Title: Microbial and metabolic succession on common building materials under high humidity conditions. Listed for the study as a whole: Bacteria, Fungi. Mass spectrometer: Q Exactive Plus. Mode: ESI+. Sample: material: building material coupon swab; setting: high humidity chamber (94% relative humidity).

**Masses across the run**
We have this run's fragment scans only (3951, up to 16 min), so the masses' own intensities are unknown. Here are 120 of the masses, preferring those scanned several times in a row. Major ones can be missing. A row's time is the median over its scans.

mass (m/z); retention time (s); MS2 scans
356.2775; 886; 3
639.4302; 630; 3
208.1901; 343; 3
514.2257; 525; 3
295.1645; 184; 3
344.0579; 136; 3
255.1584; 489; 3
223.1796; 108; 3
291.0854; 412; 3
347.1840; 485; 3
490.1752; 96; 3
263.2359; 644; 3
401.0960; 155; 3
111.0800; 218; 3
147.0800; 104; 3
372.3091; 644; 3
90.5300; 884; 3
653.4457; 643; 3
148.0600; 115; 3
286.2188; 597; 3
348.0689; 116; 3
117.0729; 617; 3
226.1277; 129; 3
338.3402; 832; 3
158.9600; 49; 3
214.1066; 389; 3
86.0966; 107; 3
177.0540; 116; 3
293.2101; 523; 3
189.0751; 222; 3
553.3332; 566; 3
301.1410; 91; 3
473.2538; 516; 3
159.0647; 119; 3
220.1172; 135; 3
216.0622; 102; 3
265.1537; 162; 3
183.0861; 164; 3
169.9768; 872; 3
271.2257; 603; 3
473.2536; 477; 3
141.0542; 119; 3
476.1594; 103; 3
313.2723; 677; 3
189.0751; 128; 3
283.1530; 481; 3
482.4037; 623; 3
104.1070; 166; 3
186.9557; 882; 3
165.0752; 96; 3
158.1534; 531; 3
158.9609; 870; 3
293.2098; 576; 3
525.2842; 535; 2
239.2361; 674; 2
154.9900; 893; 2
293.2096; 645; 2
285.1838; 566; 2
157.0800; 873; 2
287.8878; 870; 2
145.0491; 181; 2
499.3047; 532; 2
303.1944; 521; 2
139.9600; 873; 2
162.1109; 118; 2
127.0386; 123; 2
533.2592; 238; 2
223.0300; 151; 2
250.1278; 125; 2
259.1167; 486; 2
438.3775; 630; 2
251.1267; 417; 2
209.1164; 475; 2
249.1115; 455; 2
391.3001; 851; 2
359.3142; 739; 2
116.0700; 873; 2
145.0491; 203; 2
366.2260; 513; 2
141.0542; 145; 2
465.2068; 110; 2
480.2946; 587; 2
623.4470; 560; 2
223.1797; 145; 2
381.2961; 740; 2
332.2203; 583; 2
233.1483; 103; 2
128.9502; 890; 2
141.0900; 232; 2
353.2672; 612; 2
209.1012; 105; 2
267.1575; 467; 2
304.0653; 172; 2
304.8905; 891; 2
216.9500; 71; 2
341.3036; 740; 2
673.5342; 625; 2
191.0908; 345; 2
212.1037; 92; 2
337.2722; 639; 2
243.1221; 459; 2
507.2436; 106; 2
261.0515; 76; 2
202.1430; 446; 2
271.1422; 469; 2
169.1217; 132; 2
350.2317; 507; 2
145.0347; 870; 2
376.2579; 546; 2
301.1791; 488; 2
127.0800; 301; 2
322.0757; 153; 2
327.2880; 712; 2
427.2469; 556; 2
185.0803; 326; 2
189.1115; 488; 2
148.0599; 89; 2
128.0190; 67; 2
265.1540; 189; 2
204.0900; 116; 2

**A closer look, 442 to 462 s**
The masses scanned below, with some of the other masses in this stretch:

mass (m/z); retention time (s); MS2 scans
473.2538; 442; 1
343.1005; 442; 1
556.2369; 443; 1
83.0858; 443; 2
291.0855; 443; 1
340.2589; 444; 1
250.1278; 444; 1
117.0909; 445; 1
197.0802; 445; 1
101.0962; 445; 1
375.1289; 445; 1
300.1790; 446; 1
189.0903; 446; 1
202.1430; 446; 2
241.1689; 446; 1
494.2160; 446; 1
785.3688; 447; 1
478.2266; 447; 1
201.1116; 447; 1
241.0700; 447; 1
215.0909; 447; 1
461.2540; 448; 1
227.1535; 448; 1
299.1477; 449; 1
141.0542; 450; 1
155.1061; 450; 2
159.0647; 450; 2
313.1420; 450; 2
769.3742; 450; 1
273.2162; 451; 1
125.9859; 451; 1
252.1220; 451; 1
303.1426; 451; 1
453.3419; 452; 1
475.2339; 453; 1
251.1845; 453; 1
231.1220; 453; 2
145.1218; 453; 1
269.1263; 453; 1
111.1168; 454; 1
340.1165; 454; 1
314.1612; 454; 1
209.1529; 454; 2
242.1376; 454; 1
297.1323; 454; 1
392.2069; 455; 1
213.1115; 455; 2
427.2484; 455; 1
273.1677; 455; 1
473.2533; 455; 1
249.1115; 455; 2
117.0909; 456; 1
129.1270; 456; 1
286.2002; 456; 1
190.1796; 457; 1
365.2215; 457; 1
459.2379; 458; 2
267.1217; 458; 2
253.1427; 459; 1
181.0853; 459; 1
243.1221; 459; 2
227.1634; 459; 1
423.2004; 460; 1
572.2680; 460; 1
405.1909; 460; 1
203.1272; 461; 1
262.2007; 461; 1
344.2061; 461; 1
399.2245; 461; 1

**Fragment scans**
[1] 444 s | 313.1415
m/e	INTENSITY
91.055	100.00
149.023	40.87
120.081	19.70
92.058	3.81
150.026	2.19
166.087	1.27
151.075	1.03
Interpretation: Fragments with one fitting formula: 120.081 C8H10N+, 91.055 C7H7+. Commonly read as 120.081 (phenylalanine immonium), 91.055 (benzyl or tropylium), though other structures fit. Candidate ion formulas, none certain: C14H22ClN4O2+ 0.18. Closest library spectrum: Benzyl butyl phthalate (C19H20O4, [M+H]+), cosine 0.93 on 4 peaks; too weak to name it.

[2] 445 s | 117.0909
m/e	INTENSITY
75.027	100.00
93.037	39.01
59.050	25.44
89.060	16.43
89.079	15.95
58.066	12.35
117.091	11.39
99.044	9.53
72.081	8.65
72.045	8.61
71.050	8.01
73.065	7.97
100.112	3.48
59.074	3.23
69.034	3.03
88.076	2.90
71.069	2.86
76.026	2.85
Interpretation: Likely formula C6H12O2 ([M+H]+, ion C6H13O2+). Much of the strong signal is not assigned to this ion.

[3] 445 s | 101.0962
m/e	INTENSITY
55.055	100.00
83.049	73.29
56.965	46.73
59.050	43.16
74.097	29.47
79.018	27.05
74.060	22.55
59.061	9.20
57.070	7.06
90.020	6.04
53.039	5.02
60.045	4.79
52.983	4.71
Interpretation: Tentative composition C6H13O+. This scan alone may not settle the call.

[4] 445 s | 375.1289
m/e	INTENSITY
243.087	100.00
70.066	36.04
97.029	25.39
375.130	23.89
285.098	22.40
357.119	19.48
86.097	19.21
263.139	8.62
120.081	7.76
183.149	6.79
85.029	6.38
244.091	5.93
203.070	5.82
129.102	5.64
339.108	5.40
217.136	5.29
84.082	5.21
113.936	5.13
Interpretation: Tentative composition C17H19N4O6+. Confidence 0.59.
Candidates for C17H18N4O6 [M+H]+, with the chance of each:
Vitamin B2 aldehyde, Cc1cc2nc3c(=O)[nH]c(=O)nc-3n(CC(O)C(O)C(O)C=O)c2cc1C, p=0.27
Cc1cc2nc3c(=O)[nH]c(=O)nc-3n(CC3OC(O)C(O)C3O)c2cc1C, p=0.09
other, p=0.64
Fragment ions:
m/z 375.130 C17H19N4O6+ precursor
m/z 357.119 C17H17N4O5+ (loss of H2O)
m/z 339.108 C17H15N4O4+ (loss of 2 H2O)
m/z 285.098 C14H13N4O3+ (loss of C3H6O3)
m/z 263.139 C14H19N2O3+
m/z 243.087 C12H11N4O2+
m/z 203.070 C12H11O3+
m/z 129.102 C6H13N2O+
m/z 120.081 C8H10N+
m/z 97.029 C5H5O2+
m/z 86.097 C5H12N+
m/z 85.029 C4H5O2+
m/z 70.066 C4H8N+

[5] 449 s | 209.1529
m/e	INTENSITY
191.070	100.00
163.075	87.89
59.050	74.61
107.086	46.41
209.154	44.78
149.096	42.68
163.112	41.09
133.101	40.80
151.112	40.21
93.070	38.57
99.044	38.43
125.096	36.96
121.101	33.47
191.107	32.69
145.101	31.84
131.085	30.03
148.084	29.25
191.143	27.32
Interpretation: Likely formula C13H20O2 ([M+H]+, ion C13H21O2+). Confidence 0.82.
Fragment ions:
m/z 209.154 C13H21O2+ precursor
m/z 191.143 C13H19O+ (loss of H2O)
m/z 163.112 C11H15O+ (loss of C2H6O)
m/z 151.112 C10H15O+ (loss of C3H6O)
m/z 149.096 C10H13O+ (loss of C3H8O)
m/z 145.101 C11H13+
m/z 133.101 C10H13+ (loss of C3H8O2)
m/z 131.085 C10H11+
m/z 125.096 C8H13O+ (loss of C5H8O)
m/z 121.101 C9H13+ (loss of C4H8O2)
m/z 107.086 C8H11+
m/z 99.044 C5H7O2+
m/z 93.070 C7H9+
m/z 59.050 C3H7O+

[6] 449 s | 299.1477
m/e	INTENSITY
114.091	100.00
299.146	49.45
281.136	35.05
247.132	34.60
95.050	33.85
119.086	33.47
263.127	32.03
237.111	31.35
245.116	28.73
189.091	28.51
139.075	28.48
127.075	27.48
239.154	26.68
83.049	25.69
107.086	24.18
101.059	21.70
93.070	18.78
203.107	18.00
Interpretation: Likely formula C15H22O6 ([M+H]+, ion C15H23O6+). This scan alone may not settle the call. Confidence 0.82.
Fragment ions:
m/z 299.146 C15H23O6+ precursor
m/z 263.127 C15H19O4+ (loss of 2 H2O)
m/z 245.116 C15H17O3+ (loss of 3 H2O)
m/z 237.111 C13H17O4+ (loss of C2H6O2)
m/z 203.107 C13H15O2+
m/z 189.091 C12H13O2+
m/z 139.075 C8H11O2+
m/z 127.075 C7H11O2+
m/z 119.086 C9H11+
m/z 107.086 C8H11+
m/z 101.059 C5H9O2+
m/z 95.050 C6H7O+
m/z 93.070 C7H9+
m/z 83.049 C5H7O+

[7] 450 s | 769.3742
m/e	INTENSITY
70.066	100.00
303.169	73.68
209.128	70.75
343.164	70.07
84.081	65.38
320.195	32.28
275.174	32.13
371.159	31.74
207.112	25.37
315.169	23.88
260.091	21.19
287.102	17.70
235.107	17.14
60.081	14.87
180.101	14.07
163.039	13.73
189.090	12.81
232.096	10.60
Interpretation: Fragments with one fitting formula: 84.081 C5H10N+, 70.066 C4H8N+. Commonly read as 84.081 (lysine or pipecolate immonium), 70.066 (proline immonium), though other structures fit. Formula: undetermined. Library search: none.

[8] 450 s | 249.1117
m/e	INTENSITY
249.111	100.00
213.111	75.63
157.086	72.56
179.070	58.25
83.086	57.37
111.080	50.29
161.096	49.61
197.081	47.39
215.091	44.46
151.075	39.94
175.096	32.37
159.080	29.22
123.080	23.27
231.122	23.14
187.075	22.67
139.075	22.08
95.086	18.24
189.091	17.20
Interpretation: The ion is C14H17O4+. Confidence 0.94.
Fragment ions:
m/z 249.111 C14H17O4+ precursor
m/z 197.081 C10H13O4+ (loss of C4H4)
m/z 189.091 C12H13O2+ (loss of C2H4O2)
m/z 187.075 C12H11O2+ (loss of C2H6O2)
m/z 179.070 C10H11O3+ (loss of C4H6O)
m/z 161.096 C11H13O+ (loss of C3H4O3)
m/z 159.080 C11H11O+ (loss of C3H6O3)
m/z 157.086 C8H13O3+ (loss of C6H4O)
m/z 151.075 C9H11O2+ (loss of C5H6O2)
m/z 139.075 C8H11O2+
m/z 123.080 C8H11O+
m/z 111.080 C7H11O+
m/z 95.086 C7H11+
m/z 83.086 C6H11+

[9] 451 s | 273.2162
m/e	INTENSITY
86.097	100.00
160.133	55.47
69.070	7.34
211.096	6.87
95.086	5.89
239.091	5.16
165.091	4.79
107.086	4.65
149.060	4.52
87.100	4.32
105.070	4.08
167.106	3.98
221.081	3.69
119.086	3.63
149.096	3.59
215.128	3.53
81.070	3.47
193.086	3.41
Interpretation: Likely formula C14H28N2O3 ([M+H]+, ion C14H29N2O3+). Confidence 0.94. Class: Carboxylic acids and derivatives.
Fragment ions:
m/z 160.133 C8H18NO2+
m/z 149.060 C9H9O2+
m/z 107.086 C8H11+
m/z 105.070 C8H9+
m/z 95.086 C7H11+
m/z 86.097 C5H12N+
m/z 69.070 C5H9+

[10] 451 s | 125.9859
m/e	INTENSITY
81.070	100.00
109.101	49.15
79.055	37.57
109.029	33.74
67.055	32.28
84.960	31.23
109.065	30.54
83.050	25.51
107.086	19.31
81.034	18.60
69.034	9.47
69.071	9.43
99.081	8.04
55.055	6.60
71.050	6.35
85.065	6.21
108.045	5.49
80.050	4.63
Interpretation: Formula: undetermined. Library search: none.

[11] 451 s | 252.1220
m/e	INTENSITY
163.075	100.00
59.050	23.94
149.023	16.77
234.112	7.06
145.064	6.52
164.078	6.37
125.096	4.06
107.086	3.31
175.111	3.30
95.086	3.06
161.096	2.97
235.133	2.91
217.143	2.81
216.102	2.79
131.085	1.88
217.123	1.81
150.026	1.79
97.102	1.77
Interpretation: The ion is C13H18NO4+. Confidence 0.98.
Fragment ions:
m/z 234.112 C13H16NO3+ (loss of H2O)
m/z 163.075 C10H11O2+ (loss of C3H7NO2)
m/z 149.023 C8H5O3+
m/z 145.064 C10H9O+
m/z 125.096 C8H13O+
m/z 59.050 C3H7O+

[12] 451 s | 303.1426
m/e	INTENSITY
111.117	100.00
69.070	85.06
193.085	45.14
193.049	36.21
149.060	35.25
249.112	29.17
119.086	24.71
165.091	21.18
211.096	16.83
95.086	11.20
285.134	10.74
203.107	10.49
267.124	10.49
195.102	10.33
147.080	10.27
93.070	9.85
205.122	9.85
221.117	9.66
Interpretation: Likely formula C14H22O7 ([M+H]+, ion C14H23O7+). Confidence 0.79.
Fragment ions:
m/z 285.134 C14H21O6+ (loss of H2O)
m/z 249.112 C14H17O4+ (loss of 3 H2O)
m/z 221.117 C13H17O3+
m/z 211.096 C11H15O4+ (loss of C3H8O3)
m/z 205.122 C13H17O2+
m/z 203.107 C13H15O2+
m/z 195.102 C11H15O3+
m/z 193.085 C11H13O3+
m/z 165.091 C10H13O2+
m/z 149.060 C9H9O2+
m/z 147.080 C10H11O+
m/z 119.086 C9H11+
m/z 111.117 C8H15+
m/z 95.086 C7H11+
m/z 93.070 C7H9+
m/z 69.070 C5H9+

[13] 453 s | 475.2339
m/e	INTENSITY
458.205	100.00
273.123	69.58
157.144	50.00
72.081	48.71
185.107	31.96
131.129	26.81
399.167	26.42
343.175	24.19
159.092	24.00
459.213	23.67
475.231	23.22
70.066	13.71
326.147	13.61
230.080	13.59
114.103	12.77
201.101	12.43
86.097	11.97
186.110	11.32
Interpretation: Fragments with one fitting formula: 159.092 C10H11N2+, 157.144 C7H17N4+, 131.129 C5H15N4+, 114.103 C5H12N3+, 86.097 C5H12N+, 70.066 C4H8N+. Commonly read as 159.092 (tryptophan immonium), though other structures fit. Candidate ion formulas, none certain: C27H31N4O4+ 0.23. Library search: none.

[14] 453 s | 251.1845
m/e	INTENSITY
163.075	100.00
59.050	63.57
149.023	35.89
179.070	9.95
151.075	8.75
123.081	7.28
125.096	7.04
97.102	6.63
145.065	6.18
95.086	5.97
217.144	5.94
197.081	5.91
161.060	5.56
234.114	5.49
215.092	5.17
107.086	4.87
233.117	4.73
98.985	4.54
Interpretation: Tentative composition C12H27O5+. This scan alone may not settle the call. Much of the strong signal is not assigned to this ion.

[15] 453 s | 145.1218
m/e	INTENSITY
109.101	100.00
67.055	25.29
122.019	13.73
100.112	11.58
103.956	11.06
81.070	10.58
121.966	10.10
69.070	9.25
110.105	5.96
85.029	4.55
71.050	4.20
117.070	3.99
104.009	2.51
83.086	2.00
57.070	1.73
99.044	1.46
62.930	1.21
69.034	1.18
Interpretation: Likely formula C8H16O2 ([M+H]+, ion C8H17O2+). Confidence 0.96.
Fragment ions:
m/z 109.101 C8H13+ (loss of 2 H2O)
m/z 81.070 C6H9+
m/z 71.050 C4H7O+ (loss of C4H10O)
m/z 69.070 C5H9+ (loss of C3H8O2)
m/z 67.055 C5H7+

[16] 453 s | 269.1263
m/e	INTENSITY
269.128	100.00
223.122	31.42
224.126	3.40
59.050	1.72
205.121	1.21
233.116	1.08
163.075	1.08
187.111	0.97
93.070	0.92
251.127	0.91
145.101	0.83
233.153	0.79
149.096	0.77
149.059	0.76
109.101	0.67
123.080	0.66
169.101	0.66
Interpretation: Likely formula C16H16N2O2 ([M+H]+, ion C16H17N2O2+). Confidence 0.71.
Candidates for C16H16N2O2 [M+H]+, with the chance of each:
Lysergic acid, CN1CC(C(=O)O)C=C2c3cccc4[nH]cc(c34)CC21, p=0.18
other, p=0.82
Fragment ions:
m/z 269.128 C16H17N2O2+ precursor
m/z 223.122 C15H15N2+ (loss of CH2O2)
m/z 59.050 C3H7O+

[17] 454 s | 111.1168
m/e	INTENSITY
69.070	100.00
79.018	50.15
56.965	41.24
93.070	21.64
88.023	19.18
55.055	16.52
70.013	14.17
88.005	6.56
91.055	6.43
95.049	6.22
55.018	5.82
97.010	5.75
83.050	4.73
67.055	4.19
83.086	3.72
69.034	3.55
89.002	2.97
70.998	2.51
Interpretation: The ion is C8H15+. This scan alone may not settle the call.

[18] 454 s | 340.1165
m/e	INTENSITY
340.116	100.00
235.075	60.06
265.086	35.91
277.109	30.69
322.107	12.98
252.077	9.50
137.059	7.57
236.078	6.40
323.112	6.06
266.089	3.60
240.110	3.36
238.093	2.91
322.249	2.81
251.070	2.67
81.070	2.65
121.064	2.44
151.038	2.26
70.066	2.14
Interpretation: Tentative composition C19H18NO5+. Confidence 0.82.
Fragment ions:
m/z 340.116 C19H18NO5+ precursor
m/z 322.107 C19H16NO4+ (loss of H2O)
m/z 277.109 C18H15NO2+•
m/z 265.086 C17H13O3+ (loss of C2H5NO2)
m/z 252.077 C16H12O3+•
m/z 251.070 C16H11O3+ (loss of C3H7NO2)
m/z 235.075 C16H11O2+
m/z 137.059 C8H9O2+
m/z 121.064 C8H9O+
m/z 81.070 C6H9+

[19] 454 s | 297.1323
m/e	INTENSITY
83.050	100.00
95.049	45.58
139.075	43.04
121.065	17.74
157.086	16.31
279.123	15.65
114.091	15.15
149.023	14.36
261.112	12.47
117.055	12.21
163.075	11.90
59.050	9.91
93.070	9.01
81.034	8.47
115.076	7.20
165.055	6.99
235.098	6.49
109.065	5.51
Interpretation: Likely formula C15H20O6 ([M+H]+, ion C15H21O6+). Confidence 0.97.
Fragment ions:
m/z 279.123 C15H19O5+ (loss of H2O)
m/z 261.112 C15H17O4+ (loss of 2 H2O)
m/z 165.055 C9H9O3+
m/z 163.075 C10H11O2+
m/z 157.086 C8H13O3+
m/z 149.023 C8H5O3+
m/z 139.075 C8H11O2+
m/z 121.065 C8H9O+
m/z 117.055 C5H9O3+
m/z 115.076 C6H11O2+
m/z 109.065 C7H9O+
m/z 95.049 C6H7O+
m/z 93.070 C7H9+
m/z 83.050 C5H7O+
m/z 81.034 C5H5O+
m/z 59.050 C3H7O+

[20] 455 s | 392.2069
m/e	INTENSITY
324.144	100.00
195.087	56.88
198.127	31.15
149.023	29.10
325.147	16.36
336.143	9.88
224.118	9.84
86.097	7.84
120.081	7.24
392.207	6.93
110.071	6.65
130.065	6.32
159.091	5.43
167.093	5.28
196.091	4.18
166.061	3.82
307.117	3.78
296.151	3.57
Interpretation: [M+H]+, C22H25N5O2, C=CC(C)(C)C12CC3C(=O)NC(Cc4cnc[nH]4)C(=O)N3C1Nc1ccccc12, Roquefortine D [level 2] No standard was run, so an isomer is possible.
Fragment ions:
m/z 392.207 C22H26N5O2+ precursor
m/z 324.144 C17H18N5O2+ (loss of C5H8)
m/z 296.151 C16H18N5O+ (loss of C6H8O)
m/z 224.118 C14H14N3+
m/z 198.127 C14H16N+
m/z 195.087 C8H11N4O2+
m/z 167.093 C7H11N4O+
m/z 166.061 C7H8N3O2+
m/z 159.091 C10H11N2+
m/z 130.065 C9H8N+
m/z 110.071 C5H8N3+ histidine immonium

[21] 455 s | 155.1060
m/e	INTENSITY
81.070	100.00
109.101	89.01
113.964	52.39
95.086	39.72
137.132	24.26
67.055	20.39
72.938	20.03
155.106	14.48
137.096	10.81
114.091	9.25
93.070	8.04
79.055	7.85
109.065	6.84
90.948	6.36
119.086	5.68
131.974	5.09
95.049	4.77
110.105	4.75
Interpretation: Likely formula C9H14O2 ([M+H]+, ion C9H15O2+). Confidence 0.89.
Candidates for C9H14O2 [M+H]+, with the chance of each:
5-pent-1-enyloxolan-2-one, CCCC=CC1CCC(=O)O1, p=0.14
other, p=0.86
Fragment ions:
m/z 155.106 C9H15O2+ precursor
m/z 137.096 C9H13O+ (loss of H2O)
m/z 119.086 C9H11+ (loss of 2 H2O)
m/z 109.101 C8H13+ (loss of CH2O2)
m/z 109.065 C7H9O+ (loss of C2H6O)
m/z 95.086 C7H11+ (loss of C2H4O2)
m/z 95.049 C6H7O+ (loss of C3H8O)
m/z 93.070 C7H9+ (loss of C2H6O2)
m/z 81.070 C6H9+ (loss of C3H6O2)
m/z 79.055 C6H7+ (loss of C3H8O2)
m/z 67.055 C5H7+ (loss of C4H8O2)

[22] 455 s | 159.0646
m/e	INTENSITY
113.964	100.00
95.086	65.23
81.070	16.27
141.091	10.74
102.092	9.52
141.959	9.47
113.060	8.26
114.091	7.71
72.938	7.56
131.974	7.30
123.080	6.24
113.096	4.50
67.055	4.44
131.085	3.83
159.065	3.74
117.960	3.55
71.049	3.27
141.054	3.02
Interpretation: The ion is C7H11O4+. This ion alone may not settle the call.

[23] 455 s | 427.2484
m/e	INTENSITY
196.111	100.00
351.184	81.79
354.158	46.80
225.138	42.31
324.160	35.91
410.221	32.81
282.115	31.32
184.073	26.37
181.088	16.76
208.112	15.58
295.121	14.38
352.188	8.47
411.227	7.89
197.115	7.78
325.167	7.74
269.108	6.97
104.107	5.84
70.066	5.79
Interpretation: Fragments with one fitting formula: 104.107 C5H14NO+, 70.066 C4H8N+. Formula: undetermined. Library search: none.

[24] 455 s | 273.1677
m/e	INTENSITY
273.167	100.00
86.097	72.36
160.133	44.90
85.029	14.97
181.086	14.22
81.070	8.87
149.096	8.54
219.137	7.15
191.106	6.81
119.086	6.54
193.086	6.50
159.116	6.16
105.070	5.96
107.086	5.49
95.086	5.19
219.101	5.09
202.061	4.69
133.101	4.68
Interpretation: Fragments with one fitting formula: 159.116 C12H15+, 133.101 C10H13+, 119.086 C9H11+, 107.086 C8H11+, 105.070 C8H9+, 95.086 C7H11+, 86.097 C5H12N+, 81.070 C6H9+. Commonly read as 86.097 (leucine or isoleucine immonium), though other structures fit. Formula: undetermined. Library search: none.

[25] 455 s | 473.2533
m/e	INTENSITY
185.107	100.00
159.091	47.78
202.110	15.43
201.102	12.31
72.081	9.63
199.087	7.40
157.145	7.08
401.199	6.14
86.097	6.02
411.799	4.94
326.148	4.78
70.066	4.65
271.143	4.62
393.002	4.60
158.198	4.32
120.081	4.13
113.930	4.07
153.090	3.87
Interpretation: Tentative composition C28H33N4O3+. Confidence 0.61.
Fragment ions:
m/z 326.148 C18H20N3O3+
m/z 271.143 C16H19N2O2+
m/z 202.110 C12H14N2O+•
m/z 201.102 C12H13N2O+
m/z 199.087 C12H11N2O+
m/z 185.107 C12H13N2+
m/z 159.091 C10H11N2+
m/z 157.145 C7H17N4+
m/z 120.081 C8H10N+
m/z 86.097 C5H12N+
m/z 72.081 C4H10N+
m/z 70.066 C4H8N+

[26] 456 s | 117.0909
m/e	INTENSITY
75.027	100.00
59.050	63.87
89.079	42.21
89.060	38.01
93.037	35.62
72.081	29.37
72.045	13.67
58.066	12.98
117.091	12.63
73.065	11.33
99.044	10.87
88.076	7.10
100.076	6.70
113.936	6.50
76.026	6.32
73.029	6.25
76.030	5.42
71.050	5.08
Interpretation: The ion is C6H13O2+. Much of the strong signal is not assigned to this ion.

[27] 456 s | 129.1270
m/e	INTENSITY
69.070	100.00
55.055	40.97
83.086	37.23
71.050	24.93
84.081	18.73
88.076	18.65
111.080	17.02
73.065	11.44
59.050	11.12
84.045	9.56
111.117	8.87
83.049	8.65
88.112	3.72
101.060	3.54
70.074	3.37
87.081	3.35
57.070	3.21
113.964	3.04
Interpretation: Neutral losses: C2H6O to 83.086, C4H8 to 73.065. Fragments with one fitting formula: 111.117 C8H15+, 84.081 C5H10N+, 83.086 C6H11+, 71.050 C4H7O+, 69.070 C5H9+. Commonly read as 84.081 (lysine or pipecolate immonium), though other structures fit. Formula: undetermined. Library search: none.

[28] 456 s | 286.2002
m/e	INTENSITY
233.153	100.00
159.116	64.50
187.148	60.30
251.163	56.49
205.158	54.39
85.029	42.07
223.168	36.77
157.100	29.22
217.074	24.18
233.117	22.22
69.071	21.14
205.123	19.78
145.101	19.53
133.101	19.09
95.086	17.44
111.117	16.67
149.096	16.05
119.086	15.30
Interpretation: Likely formula C15H24O4 ([M+NH4]+, ion C15H28NO4+). Confidence 0.99.
Fragment ions:
m/z 251.163 C15H23O3+ (loss of H2O + NH3)
m/z 233.153 C15H21O2+ (loss of 2 H2O + NH3)
m/z 223.168 C14H23O2+ (loss of CH5NO2)
m/z 205.158 C14H21O+
m/z 205.123 C13H17O2+
m/z 187.148 C14H19+
m/z 159.116 C12H15+
m/z 157.100 C12H13+
m/z 149.096 C10H13O+
m/z 145.101 C11H13+
m/z 133.101 C10H13+
m/z 119.086 C9H11+
m/z 111.117 C8H15+
m/z 95.086 C7H11+
m/z 85.029 C4H5O2+
m/z 69.071 C5H9+

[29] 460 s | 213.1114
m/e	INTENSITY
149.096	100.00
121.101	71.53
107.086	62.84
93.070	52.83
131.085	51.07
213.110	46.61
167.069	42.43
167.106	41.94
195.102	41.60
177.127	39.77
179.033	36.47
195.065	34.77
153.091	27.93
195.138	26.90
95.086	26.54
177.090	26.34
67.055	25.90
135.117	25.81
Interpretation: Likely formula C11H16O4 ([M+H]+, ion C11H17O4+). Confidence 0.81.
Fragment ions:
m/z 213.110 C11H17O4+ precursor
m/z 195.102 C11H15O3+ (loss of H2O)
m/z 177.090 C11H13O2+ (loss of 2 H2O)
m/z 167.106 C10H15O2+ (loss of CH2O2)
m/z 167.069 C9H11O3+ (loss of C2H6O)
m/z 153.091 C9H13O2+ (loss of C2H4O2)
m/z 149.096 C10H13O+ (loss of CH2O2 + H2O)
m/z 135.117 C10H15+ (loss of CH2O4)
m/z 131.085 C10H11+
m/z 121.101 C9H13+ (loss of C2H4O4)
m/z 107.086 C8H11+
m/z 95.086 C7H11+
m/z 93.070 C7H9+
m/z 67.055 C5H7+

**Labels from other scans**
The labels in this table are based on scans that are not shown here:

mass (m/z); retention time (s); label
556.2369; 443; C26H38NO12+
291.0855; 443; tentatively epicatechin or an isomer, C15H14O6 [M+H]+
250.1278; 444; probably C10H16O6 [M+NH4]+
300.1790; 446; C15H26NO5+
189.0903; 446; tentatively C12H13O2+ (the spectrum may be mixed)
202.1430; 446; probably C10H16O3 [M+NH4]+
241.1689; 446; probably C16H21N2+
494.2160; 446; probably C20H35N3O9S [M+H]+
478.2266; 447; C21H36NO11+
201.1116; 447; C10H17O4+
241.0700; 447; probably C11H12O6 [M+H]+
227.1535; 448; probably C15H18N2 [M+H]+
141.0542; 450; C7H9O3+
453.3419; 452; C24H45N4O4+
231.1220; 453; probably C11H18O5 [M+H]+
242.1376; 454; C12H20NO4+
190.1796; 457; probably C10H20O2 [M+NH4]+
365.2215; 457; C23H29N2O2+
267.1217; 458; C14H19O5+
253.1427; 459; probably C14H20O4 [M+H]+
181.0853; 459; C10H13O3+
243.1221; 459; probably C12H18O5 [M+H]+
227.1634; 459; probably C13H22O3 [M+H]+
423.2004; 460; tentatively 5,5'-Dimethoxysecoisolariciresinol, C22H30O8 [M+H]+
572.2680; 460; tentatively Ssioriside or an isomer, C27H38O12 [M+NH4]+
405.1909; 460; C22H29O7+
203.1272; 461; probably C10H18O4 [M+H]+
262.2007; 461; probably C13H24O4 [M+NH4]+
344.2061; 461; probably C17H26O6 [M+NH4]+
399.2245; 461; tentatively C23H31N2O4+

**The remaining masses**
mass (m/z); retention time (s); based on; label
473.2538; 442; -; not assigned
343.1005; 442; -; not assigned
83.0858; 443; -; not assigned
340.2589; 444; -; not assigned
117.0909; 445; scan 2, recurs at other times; probably C6H12O2 [M+H]+ (the spectrum may be mixed) (perhaps background, or a peak's tail)
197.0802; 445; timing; probably [M+H-2H2O]+ of the molecule that gives 250.1278 (C10H16O6)
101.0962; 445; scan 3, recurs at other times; tentatively C6H13O+ (perhaps background, or a peak's tail)
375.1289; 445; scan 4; tentatively C17H19N4O6+
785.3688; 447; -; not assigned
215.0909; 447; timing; probably [M+H-H2O]+ of the molecule that gives 250.1278 (C10H16O6)
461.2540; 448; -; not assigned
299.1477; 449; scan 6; probably C15H22O6 [M+H]+
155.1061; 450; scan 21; probably C9H14O2 [M+H]+
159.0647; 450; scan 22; probably C7H11O4+
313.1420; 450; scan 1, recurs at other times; not assigned (perhaps background, or a peak's tail)
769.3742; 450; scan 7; not assigned
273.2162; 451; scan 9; probably C14H28N2O3 [M+H]+
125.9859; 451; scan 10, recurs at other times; not assigned (perhaps background, or a peak's tail)
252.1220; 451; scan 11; C13H18NO4+
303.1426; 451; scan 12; probably C14H22O7 [M+H]+
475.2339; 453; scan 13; not assigned
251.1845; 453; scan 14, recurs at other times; tentatively C12H27O5+ (the spectrum may be mixed) (perhaps background, or a peak's tail)
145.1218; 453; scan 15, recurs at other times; probably C8H16O2 [M+H]+ (perhaps background, or a peak's tail)
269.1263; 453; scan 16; probably C16H16N2O2 [M+H]+
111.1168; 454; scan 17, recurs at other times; probably C8H15+ (perhaps background, or a peak's tail)
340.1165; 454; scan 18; tentatively C19H18NO5+
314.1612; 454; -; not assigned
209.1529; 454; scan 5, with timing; probably [M+H-H2O]+ of the molecule that gives 227.1634 (C13H22O3)
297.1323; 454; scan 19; probably C15H20O6 [M+H]+
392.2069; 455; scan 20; putatively Roquefortine D, C22H25N5O2 [M+H]+
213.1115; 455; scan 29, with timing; probably [M+H-H2O]+ of the molecule that gives 231.1220 (C11H18O5)
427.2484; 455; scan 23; not assigned
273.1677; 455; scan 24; not assigned
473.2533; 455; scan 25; tentatively C28H33N4O3+
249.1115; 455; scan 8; C14H17O4+
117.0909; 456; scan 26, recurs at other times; probably C6H13O2+ (the spectrum may be mixed) (perhaps background, or a peak's tail)
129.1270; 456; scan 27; not assigned
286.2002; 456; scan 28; probably C15H24O4 [M+NH4]+
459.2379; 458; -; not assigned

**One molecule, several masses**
- At 444 s, 3 masses probably come from one molecule, C10H16O6: 250.1278 [M+NH4]+, 215.0909 [M+H-H2O]+ and 197.0802 [M+H-2H2O]+.
- At 453 s, 2 masses probably come from one molecule, C11H18O5: 231.1220 [M+H]+ and 213.1115 [M+H-H2O]+.
- At 459 s, 2 masses probably come from one molecule, C13H22O3: 227.1634 [M+H]+ and 209.1529 [M+H-H2O]+.